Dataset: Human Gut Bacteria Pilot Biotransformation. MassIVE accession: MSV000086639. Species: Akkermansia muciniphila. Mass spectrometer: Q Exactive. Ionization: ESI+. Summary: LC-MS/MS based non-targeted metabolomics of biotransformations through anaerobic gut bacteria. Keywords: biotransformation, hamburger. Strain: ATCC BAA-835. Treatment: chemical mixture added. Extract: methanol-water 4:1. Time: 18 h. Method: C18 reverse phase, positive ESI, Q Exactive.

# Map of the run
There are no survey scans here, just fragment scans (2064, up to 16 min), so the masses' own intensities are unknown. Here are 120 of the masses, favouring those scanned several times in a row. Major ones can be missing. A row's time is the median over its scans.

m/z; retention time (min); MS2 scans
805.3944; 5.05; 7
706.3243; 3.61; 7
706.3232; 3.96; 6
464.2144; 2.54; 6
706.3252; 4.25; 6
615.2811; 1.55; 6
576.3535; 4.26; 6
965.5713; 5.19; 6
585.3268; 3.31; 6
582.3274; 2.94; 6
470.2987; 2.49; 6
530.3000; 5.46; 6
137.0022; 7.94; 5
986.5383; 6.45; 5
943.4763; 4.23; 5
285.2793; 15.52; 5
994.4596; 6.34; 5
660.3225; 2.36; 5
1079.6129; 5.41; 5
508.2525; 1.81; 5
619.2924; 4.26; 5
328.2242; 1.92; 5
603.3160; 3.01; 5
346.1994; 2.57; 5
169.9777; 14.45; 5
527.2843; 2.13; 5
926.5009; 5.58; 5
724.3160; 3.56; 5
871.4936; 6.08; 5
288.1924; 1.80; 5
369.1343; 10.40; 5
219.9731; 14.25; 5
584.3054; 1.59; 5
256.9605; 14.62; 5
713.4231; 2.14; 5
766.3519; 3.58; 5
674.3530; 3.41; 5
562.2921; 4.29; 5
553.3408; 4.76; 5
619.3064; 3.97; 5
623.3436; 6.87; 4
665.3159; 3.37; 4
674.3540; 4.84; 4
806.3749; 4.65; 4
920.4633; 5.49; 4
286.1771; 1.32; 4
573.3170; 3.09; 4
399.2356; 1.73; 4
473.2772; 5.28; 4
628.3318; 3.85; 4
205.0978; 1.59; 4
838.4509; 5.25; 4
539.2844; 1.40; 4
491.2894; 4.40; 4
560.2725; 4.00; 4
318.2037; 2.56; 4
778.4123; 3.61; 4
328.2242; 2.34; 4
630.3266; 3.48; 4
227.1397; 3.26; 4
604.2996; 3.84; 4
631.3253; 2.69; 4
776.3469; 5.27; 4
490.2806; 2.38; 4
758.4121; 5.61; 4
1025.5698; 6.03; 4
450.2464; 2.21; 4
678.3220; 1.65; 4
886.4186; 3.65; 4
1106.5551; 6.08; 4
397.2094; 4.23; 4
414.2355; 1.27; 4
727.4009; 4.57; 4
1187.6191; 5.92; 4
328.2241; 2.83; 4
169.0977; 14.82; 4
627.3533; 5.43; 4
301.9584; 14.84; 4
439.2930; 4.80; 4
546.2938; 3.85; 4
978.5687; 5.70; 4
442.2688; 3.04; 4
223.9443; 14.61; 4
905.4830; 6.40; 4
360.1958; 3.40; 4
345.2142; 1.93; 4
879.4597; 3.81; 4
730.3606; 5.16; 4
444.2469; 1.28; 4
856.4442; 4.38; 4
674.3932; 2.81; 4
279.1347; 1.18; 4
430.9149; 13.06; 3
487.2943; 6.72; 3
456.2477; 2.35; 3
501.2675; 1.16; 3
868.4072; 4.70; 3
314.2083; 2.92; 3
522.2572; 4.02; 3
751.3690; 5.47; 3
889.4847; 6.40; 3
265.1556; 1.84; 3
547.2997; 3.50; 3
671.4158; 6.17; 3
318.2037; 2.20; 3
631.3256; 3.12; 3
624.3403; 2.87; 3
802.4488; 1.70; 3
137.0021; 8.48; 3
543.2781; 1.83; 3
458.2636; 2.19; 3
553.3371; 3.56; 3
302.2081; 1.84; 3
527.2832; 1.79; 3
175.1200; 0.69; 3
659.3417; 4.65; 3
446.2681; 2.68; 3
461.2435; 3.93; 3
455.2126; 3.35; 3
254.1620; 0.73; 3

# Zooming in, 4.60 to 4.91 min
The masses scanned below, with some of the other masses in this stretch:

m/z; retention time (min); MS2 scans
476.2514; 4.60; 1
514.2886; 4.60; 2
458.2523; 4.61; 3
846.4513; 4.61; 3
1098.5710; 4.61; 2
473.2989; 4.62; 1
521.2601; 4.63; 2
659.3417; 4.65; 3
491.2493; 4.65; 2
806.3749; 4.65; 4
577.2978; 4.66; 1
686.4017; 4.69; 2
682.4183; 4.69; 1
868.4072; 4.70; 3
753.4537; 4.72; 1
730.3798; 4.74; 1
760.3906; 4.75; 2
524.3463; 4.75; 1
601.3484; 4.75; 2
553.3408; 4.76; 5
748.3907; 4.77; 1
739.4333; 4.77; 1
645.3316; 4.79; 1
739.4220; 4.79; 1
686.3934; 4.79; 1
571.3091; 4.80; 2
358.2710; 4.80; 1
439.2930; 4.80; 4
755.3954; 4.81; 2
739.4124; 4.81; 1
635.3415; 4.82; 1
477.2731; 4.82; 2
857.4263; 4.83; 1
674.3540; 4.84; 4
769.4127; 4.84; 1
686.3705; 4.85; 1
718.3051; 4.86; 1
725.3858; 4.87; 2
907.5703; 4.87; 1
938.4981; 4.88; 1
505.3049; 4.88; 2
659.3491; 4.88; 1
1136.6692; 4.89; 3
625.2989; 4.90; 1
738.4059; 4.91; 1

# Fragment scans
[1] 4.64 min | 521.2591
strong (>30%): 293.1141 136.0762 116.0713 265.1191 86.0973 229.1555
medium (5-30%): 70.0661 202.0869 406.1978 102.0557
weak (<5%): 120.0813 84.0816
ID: By mass alone: 136.0762 C8H10NO+, 116.0713 C5H10NO2+, 102.0557 C4H8NO2+, 86.0973 C5H12N+. Possible markers: 136.0762 (tyrosine immonium), 86.0973 (leucine or isoleucine immonium).

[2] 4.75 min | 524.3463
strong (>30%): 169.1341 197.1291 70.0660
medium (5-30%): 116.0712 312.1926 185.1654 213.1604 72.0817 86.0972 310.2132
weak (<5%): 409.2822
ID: [M+H]+ of C26H45N5O6; a weak lead is CC(C)CC(NC(=O)C(N)C(C)C)C(=O)N1CCCC1C(=O)NC(C(=O)N1CCCC1C(=O)O)C(C)C or something close to it.
Peak assignments: 70.0660: C4H8N+ | 72.0817: C4H10N+ | 86.0972: C5H12N+ | 116.0712: C5H10NO2+ | 169.1341: C9H17N2O+ | 185.1654: C10H21N2O+ | 197.1291: C10H17N2O2+ | 213.1604: C11H21N2O2+ | 310.2132: C16H28N3O3+ | 312.1926: C15H26N3O4+ | 409.2822: C21H37N4O4+

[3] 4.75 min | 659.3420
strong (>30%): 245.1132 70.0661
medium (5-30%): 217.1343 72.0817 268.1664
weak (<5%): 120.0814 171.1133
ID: [M+H]+ of C32H46N6O9; probably CC(NC(=O)C(N)C(C)C)C(=O)N1CCCC1C(=O)NC(Cc1ccccc1)C(=O)N1CCCC1C(=O)NC(CCC(=O)O)C(=O)O or a near isomer. Likely class: Carboxylic acids and derivatives.
Peak assignments: 70.0661: C4H8N+ | 72.0817: C4H10N+ | 120.0814: C8H10N+ | 171.1133: C8H15N2O2+ | 217.1343: C13H17N2O+ | 268.1664: C13H22N3O3+

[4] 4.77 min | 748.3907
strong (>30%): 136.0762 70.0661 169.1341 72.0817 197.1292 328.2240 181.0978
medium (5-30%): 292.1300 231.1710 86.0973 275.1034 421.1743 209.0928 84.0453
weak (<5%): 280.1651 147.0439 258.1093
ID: [M+H]+ of C35H53N7O11; a weak lead is CC(C)CC(NC(=O)C(NC(=O)C1CCCN1C(=O)C(CCC(=O)O)NC(=O)C(CCC(N)=O)NC(=O)C(N)Cc1ccc(O)cc1)C(C)C)C(=O)O or something close to it. Likely class: Carboxylic acids and derivatives.
Peak assignments: 70.0661: C4H8N+ | 72.0817: C4H10N+ | 84.0453: C4H6NO+ | 86.0973: C5H12N+ | 136.0762: C8H10NO+ | 147.0439: C9H7O2+ | 169.1341: C9H17N2O+ | 181.0978: C9H13N2O2+ | 197.1292: C10H17N2O2+ | 209.0928: C10H13N2O3+ | 231.1710: C11H23N2O3+ | 258.1093: C10H16N3O5+ | 275.1034: C14H15N2O4+ | 292.1300: C14H18N3O4+ | 328.2240: C16H30N3O4+ | 421.1743: C19H25N4O7+

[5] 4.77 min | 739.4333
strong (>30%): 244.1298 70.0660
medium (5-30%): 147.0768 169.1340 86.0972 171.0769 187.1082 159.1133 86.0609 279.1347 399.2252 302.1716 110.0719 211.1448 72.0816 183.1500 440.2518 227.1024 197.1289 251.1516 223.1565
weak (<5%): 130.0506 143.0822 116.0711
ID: By mass alone: 171.0769 C7H11N2O3+, 169.1340 C9H17N2O+, 159.1133 C7H15N2O2+, 147.0768 C5H11N2O3+, 110.0719 C5H8N3+, 86.0972 C5H12N+, 86.0609 C4H8NO+, 72.0816 C4H10N+. Possible markers: 86.0972 (leucine or isoleucine immonium).

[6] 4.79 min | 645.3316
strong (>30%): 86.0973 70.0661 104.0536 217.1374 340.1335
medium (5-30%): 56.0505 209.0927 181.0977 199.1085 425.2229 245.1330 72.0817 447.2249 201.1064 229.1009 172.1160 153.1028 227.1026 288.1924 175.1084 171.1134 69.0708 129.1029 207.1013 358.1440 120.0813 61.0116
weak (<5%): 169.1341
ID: Best ion formula, uncertain: C28H49N6O9S+.
Chance of each structure for C28H48N6O9S [M+H]+: 0.19 CCC(C)C(NC(=O)C(CCSC)NC(=O)C1CCCN1C(=O)C(N)CCC(=O)O)C(=O)NCC(=O)NC(C(=O)O)C(C)C | 0.81 not listed
Peak assignments: 56.0505: C3H6N+ | 61.0116: C2H5S+ | 69.0708: C5H9+ | 70.0661: C4H8N+ | 72.0817: C4H10N+ | 86.0973: C5H12N+ | 104.0536: C4H10NS+ | 120.0813: C8H10N+ | 129.1029: C6H13N2O+ | 153.1028: C8H13N2O+ | 169.1341: C9H17N2O+ | 171.1134: C8H15N2O2+ | 172.1160: C9H18NS+ | 175.1084: C7H15N2O3+ | 181.0977: C9H13N2O2+ | 199.1085: C9H15N2O3+ | 201.1064: C9H17N2OS+ | 209.0927: C10H13N2O3+ | 217.1374: C10H21N2OS+ | 229.1009: C10H17N2O2S+ | 288.1924: C13H26N3O4+ | 358.1440: C15H24N3O5S+

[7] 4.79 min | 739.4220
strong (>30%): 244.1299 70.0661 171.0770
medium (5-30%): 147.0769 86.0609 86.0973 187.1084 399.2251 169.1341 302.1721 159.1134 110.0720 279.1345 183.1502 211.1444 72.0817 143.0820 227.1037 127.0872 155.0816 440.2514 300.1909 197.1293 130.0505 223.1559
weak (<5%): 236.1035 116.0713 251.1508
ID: By mass alone: 171.0770 C7H11N2O3+, 169.1341 C9H17N2O+, 159.1134 C7H15N2O2+, 147.0769 C5H11N2O3+, 143.0820 C6H11N2O2+, 130.0505 C5H8NO3+, 127.0872 C6H11N2O+, 110.0720 C5H8N3+, 86.0973 C5H12N+, 86.0609 C4H8NO+. Possible markers: 86.0973 (leucine or isoleucine immonium).

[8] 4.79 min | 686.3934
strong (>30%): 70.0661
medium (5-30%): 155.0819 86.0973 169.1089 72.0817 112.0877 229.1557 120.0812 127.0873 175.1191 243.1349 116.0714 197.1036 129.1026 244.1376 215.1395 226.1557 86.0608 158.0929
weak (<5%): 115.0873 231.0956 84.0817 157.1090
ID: By mass alone: 169.1089 C7H13N4O+, 158.0929 C6H12N3O2+, 155.0819 C7H11N2O2+, 129.1026 C6H13N2O+, 127.0873 C6H11N2O+, 120.0812 C8H10N+, 116.0714 C5H10NO2+, 112.0877 C5H10N3+, 86.0973 C5H12N+, 86.0608 C4H8NO+. Possible markers: 86.0973 (leucine or isoleucine immonium).

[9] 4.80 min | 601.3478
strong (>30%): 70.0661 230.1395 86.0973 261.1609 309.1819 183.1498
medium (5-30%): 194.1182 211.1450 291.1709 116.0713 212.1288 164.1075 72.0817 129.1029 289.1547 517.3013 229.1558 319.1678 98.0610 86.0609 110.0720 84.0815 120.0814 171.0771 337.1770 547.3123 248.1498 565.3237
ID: By mass alone: 171.0771 C7H11N2O3+, 164.1075 C10H14NO+, 129.1029 C6H13N2O+, 120.0814 C8H10N+, 116.0713 C5H10NO2+, 110.0720 C5H8N3+, 98.0610 C5H8NO+, 86.0973 C5H12N+, 86.0609 C4H8NO+, 84.0815 C5H10N+. Possible markers: 86.0973 (leucine or isoleucine immonium).

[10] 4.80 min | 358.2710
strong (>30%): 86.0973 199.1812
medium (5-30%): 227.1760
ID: Likely formula C18H35N3O4 ([M+H]+, ion C18H36N3O4+).
Chance of each structure for C18H35N3O4 [M+H]+: 0.15 Leu-leu-leu, CC(C)CC(N)C(=O)NC(CC(C)C)C(=O)NC(CC(C)C)C(=O)O | 0.04 Ile-Ile-Ile, CCC(C)C(N)C(=O)NC(C(=O)NC(C(=O)O)C(C)CC)C(C)CC | 0.81 not listed
Peak assignments: 86.0973: C5H12N+ | 199.1812: C11H23N2O+ | 227.1760: C12H23N2O2+

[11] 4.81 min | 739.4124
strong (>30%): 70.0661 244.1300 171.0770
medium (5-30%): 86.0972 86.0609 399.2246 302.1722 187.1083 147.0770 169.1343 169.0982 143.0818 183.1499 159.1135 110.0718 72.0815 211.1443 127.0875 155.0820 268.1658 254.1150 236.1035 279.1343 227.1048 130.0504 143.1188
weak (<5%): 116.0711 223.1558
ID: Best ion formula, uncertain: C34H56N7O11+. What was isolated is the M+1 isotope of that ion.

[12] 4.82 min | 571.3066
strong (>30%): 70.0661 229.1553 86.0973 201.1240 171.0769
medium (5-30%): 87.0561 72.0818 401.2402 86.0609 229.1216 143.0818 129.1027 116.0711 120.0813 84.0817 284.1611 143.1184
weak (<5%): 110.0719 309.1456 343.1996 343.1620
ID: By mass alone: 171.0769 C7H11N2O3+, 143.1184 C7H15N2O+, 143.0818 C6H11N2O2+, 129.1027 C6H13N2O+, 120.0813 C8H10N+, 116.0711 C5H10NO2+, 87.0561 C3H7N2O+, 86.0973 C5H12N+, 86.0609 C4H8NO+, 84.0817 C5H10N+. Possible markers: 86.0973 (leucine or isoleucine immonium).

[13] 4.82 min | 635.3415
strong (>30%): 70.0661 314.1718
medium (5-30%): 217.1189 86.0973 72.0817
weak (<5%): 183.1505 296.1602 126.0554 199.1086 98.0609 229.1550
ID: Best ion formula, uncertain: C30H47N6O9+.
Peak assignments: 70.0661: C4H8N+ | 72.0817: C4H10N+ | 86.0973: C5H12N+ | 98.0609: C5H8NO+ | 126.0554: C6H8NO2+ | 183.1505: C10H19N2O+ | 199.1086: C9H15N2O3+ | 217.1189: C9H17N2O4+ | 229.1550: C11H21N2O3+ | 314.1718: C14H24N3O5+

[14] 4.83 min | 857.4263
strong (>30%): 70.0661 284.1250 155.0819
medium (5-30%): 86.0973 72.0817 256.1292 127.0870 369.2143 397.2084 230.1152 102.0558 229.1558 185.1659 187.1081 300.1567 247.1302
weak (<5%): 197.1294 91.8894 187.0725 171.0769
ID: By mass alone: 155.0819 C7H11N2O2+, 127.0870 C6H11N2O+, 102.0558 C4H8NO2+, 86.0973 C5H12N+. Possible markers: 86.0973 (leucine or isoleucine immonium).

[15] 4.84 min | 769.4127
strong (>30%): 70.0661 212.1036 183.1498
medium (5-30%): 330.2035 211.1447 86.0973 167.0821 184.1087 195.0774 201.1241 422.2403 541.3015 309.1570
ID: Likely formula C34H56N8O12 ([M+H]+, ion C34H57N8O12+).
Peak assignments: 70.0661: C4H8N+ | 86.0973: C5H12N+ | 167.0821: C8H11N2O2+ | 183.1498: C10H19N2O+ | 184.1087: C8H14N3O2+ | 195.0774: C9H11N2O3+ | 201.1241: C9H17N2O3+ | 211.1447: C11H19N2O2+ | 212.1036: C9H14N3O3+ | 309.1570: C14H21N4O4+ | 330.2035: C15H28N3O5+

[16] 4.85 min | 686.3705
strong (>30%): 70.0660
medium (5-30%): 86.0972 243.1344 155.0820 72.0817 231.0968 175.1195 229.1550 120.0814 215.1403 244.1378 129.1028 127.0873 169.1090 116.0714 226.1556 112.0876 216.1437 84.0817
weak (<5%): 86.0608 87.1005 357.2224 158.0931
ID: By mass alone: 169.1090 C7H13N4O+, 155.0820 C7H11N2O2+, 129.1028 C6H13N2O+, 127.0873 C6H11N2O+, 120.0814 C8H10N+, 116.0714 C5H10NO2+, 112.0876 C5H10N3+, 86.0972 C5H12N+, 84.0817 C5H10N+, 72.0817 C4H10N+. Possible markers: 86.0972 (leucine or isoleucine immonium).

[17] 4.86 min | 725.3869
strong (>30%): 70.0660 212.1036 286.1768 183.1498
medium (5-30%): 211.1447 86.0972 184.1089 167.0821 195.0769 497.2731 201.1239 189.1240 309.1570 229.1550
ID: Best ion formula, uncertain: C32H53N8O11+.
Peak assignments: 70.0660: C4H8N+ | 86.0972: C5H12N+ | 167.0821: C8H11N2O2+ | 183.1498: C10H19N2O+ | 184.1089: C8H14N3O2+ | 189.1240: C8H17N2O3+ | 195.0769: C9H11N2O3+ | 201.1239: C9H17N2O3+ | 211.1447: C11H19N2O2+ | 212.1036: C9H14N3O3+ | 229.1550: C11H21N2O3+ | 286.1768: C13H24N3O4+ | 309.1570: C14H21N4O4+

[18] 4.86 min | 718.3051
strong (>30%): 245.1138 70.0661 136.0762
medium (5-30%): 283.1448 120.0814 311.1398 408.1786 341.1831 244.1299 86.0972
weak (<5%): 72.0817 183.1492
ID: By mass alone: 136.0762 C8H10NO+, 120.0814 C8H10N+, 86.0972 C5H12N+. Possible markers: 136.0762 (tyrosine immonium), 120.0814 (phenylalanine immonium).

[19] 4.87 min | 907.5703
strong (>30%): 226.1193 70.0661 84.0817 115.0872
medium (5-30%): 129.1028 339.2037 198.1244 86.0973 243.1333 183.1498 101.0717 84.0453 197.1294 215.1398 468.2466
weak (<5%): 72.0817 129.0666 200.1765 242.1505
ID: By mass alone: 129.1028 C6H13N2O+, 115.0872 C5H11N2O+, 101.0717 C4H9N2O+, 86.0973 C5H12N+, 84.0817 C5H10N+, 84.0453 C4H6NO+. Possible markers: 86.0973 (leucine or isoleucine immonium), 84.0817 (lysine or pipecolate immonium).

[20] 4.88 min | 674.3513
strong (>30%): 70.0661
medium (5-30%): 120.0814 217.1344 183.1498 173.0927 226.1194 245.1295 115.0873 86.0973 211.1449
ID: [M+H]+ of C32H47N7O9; a weak lead is CC(C)C(NC(=O)C(CO)NC(=O)C(CCC(N)=O)NC(=O)C1CCCN1C(=O)C1CCCN1C(=O)C(N)Cc1ccccc1)C(=O)O or something close to it.
Peak assignments: 70.0661: C4H8N+ | 86.0973: C5H12N+ | 115.0873: C5H11N2O+ | 120.0814: C8H10N+ | 173.0927: C7H13N2O3+ | 183.1498: C10H19N2O+ | 211.1449: C11H19N2O2+ | 217.1344: C13H17N2O+ | 226.1194: C10H16N3O3+ | 245.1295: C14H17N2O2+

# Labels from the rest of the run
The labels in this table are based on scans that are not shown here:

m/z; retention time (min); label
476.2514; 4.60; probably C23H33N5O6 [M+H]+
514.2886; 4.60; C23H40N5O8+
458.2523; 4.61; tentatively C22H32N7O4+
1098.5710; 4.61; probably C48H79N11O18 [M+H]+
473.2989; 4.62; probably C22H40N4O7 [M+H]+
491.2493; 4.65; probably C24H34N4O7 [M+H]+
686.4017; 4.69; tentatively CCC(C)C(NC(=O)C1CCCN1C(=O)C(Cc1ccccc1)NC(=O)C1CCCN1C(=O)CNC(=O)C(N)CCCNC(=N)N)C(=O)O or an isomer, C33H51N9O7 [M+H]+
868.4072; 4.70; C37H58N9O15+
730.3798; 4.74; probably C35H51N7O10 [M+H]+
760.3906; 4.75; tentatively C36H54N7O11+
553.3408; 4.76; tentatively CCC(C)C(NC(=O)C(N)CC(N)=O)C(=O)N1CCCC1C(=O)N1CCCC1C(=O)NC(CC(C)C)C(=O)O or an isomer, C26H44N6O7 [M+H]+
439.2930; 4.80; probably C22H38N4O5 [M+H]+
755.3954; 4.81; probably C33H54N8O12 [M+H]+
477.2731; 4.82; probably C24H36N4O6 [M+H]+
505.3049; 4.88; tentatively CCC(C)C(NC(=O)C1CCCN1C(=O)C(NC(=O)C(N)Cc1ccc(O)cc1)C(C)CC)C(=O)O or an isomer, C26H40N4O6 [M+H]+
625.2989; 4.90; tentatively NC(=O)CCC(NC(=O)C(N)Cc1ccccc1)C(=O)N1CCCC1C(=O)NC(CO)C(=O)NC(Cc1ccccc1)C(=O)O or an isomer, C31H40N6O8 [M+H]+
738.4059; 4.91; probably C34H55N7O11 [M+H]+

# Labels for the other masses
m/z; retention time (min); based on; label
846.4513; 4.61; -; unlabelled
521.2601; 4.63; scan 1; unlabelled
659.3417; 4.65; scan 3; likely CC(NC(=O)C(N)C(C)C)C(=O)N1CCCC1C(=O)NC(Cc1ccccc1)C(=O)N1CCCC1C(=O)NC(CCC(=O)O)C(=O)O or an isomer, C32H46N6O9 [M+H]+
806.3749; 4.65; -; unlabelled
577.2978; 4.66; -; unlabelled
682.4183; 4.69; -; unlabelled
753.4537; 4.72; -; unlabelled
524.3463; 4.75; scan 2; tentatively CC(C)CC(NC(=O)C(N)C(C)C)C(=O)N1CCCC1C(=O)NC(C(=O)N1CCCC1C(=O)O)C(C)C or an isomer, C26H45N5O6 [M+H]+
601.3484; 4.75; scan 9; unlabelled
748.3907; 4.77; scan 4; tentatively CC(C)CC(NC(=O)C(NC(=O)C1CCCN1C(=O)C(CCC(=O)O)NC(=O)C(CCC(N)=O)NC(=O)C(N)Cc1ccc(O)cc1)C(C)C)C(=O)O or an isomer, C35H53N7O11 [M+H]+
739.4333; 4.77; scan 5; unlabelled
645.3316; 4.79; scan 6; tentatively C28H49N6O9S+
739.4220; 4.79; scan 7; unlabelled
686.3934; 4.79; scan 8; unlabelled
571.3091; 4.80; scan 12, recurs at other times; unlabelled (perhaps background, or a peak's tail)
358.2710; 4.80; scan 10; probably C18H35N3O4 [M+H]+
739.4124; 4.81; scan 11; perhaps an isotope peak of C34H56N7O11+
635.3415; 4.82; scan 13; tentatively C30H47N6O9+
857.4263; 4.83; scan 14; unlabelled
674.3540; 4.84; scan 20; tentatively CC(C)C(NC(=O)C(CO)NC(=O)C(CCC(N)=O)NC(=O)C1CCCN1C(=O)C1CCCN1C(=O)C(N)Cc1ccccc1)C(=O)O or an isomer, C32H47N7O9 [M+H]+
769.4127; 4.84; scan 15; probably C34H56N8O12 [M+H]+
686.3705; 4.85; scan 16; unlabelled
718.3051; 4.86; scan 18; unlabelled
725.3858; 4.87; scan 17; tentatively C32H53N8O11+
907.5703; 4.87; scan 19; unlabelled
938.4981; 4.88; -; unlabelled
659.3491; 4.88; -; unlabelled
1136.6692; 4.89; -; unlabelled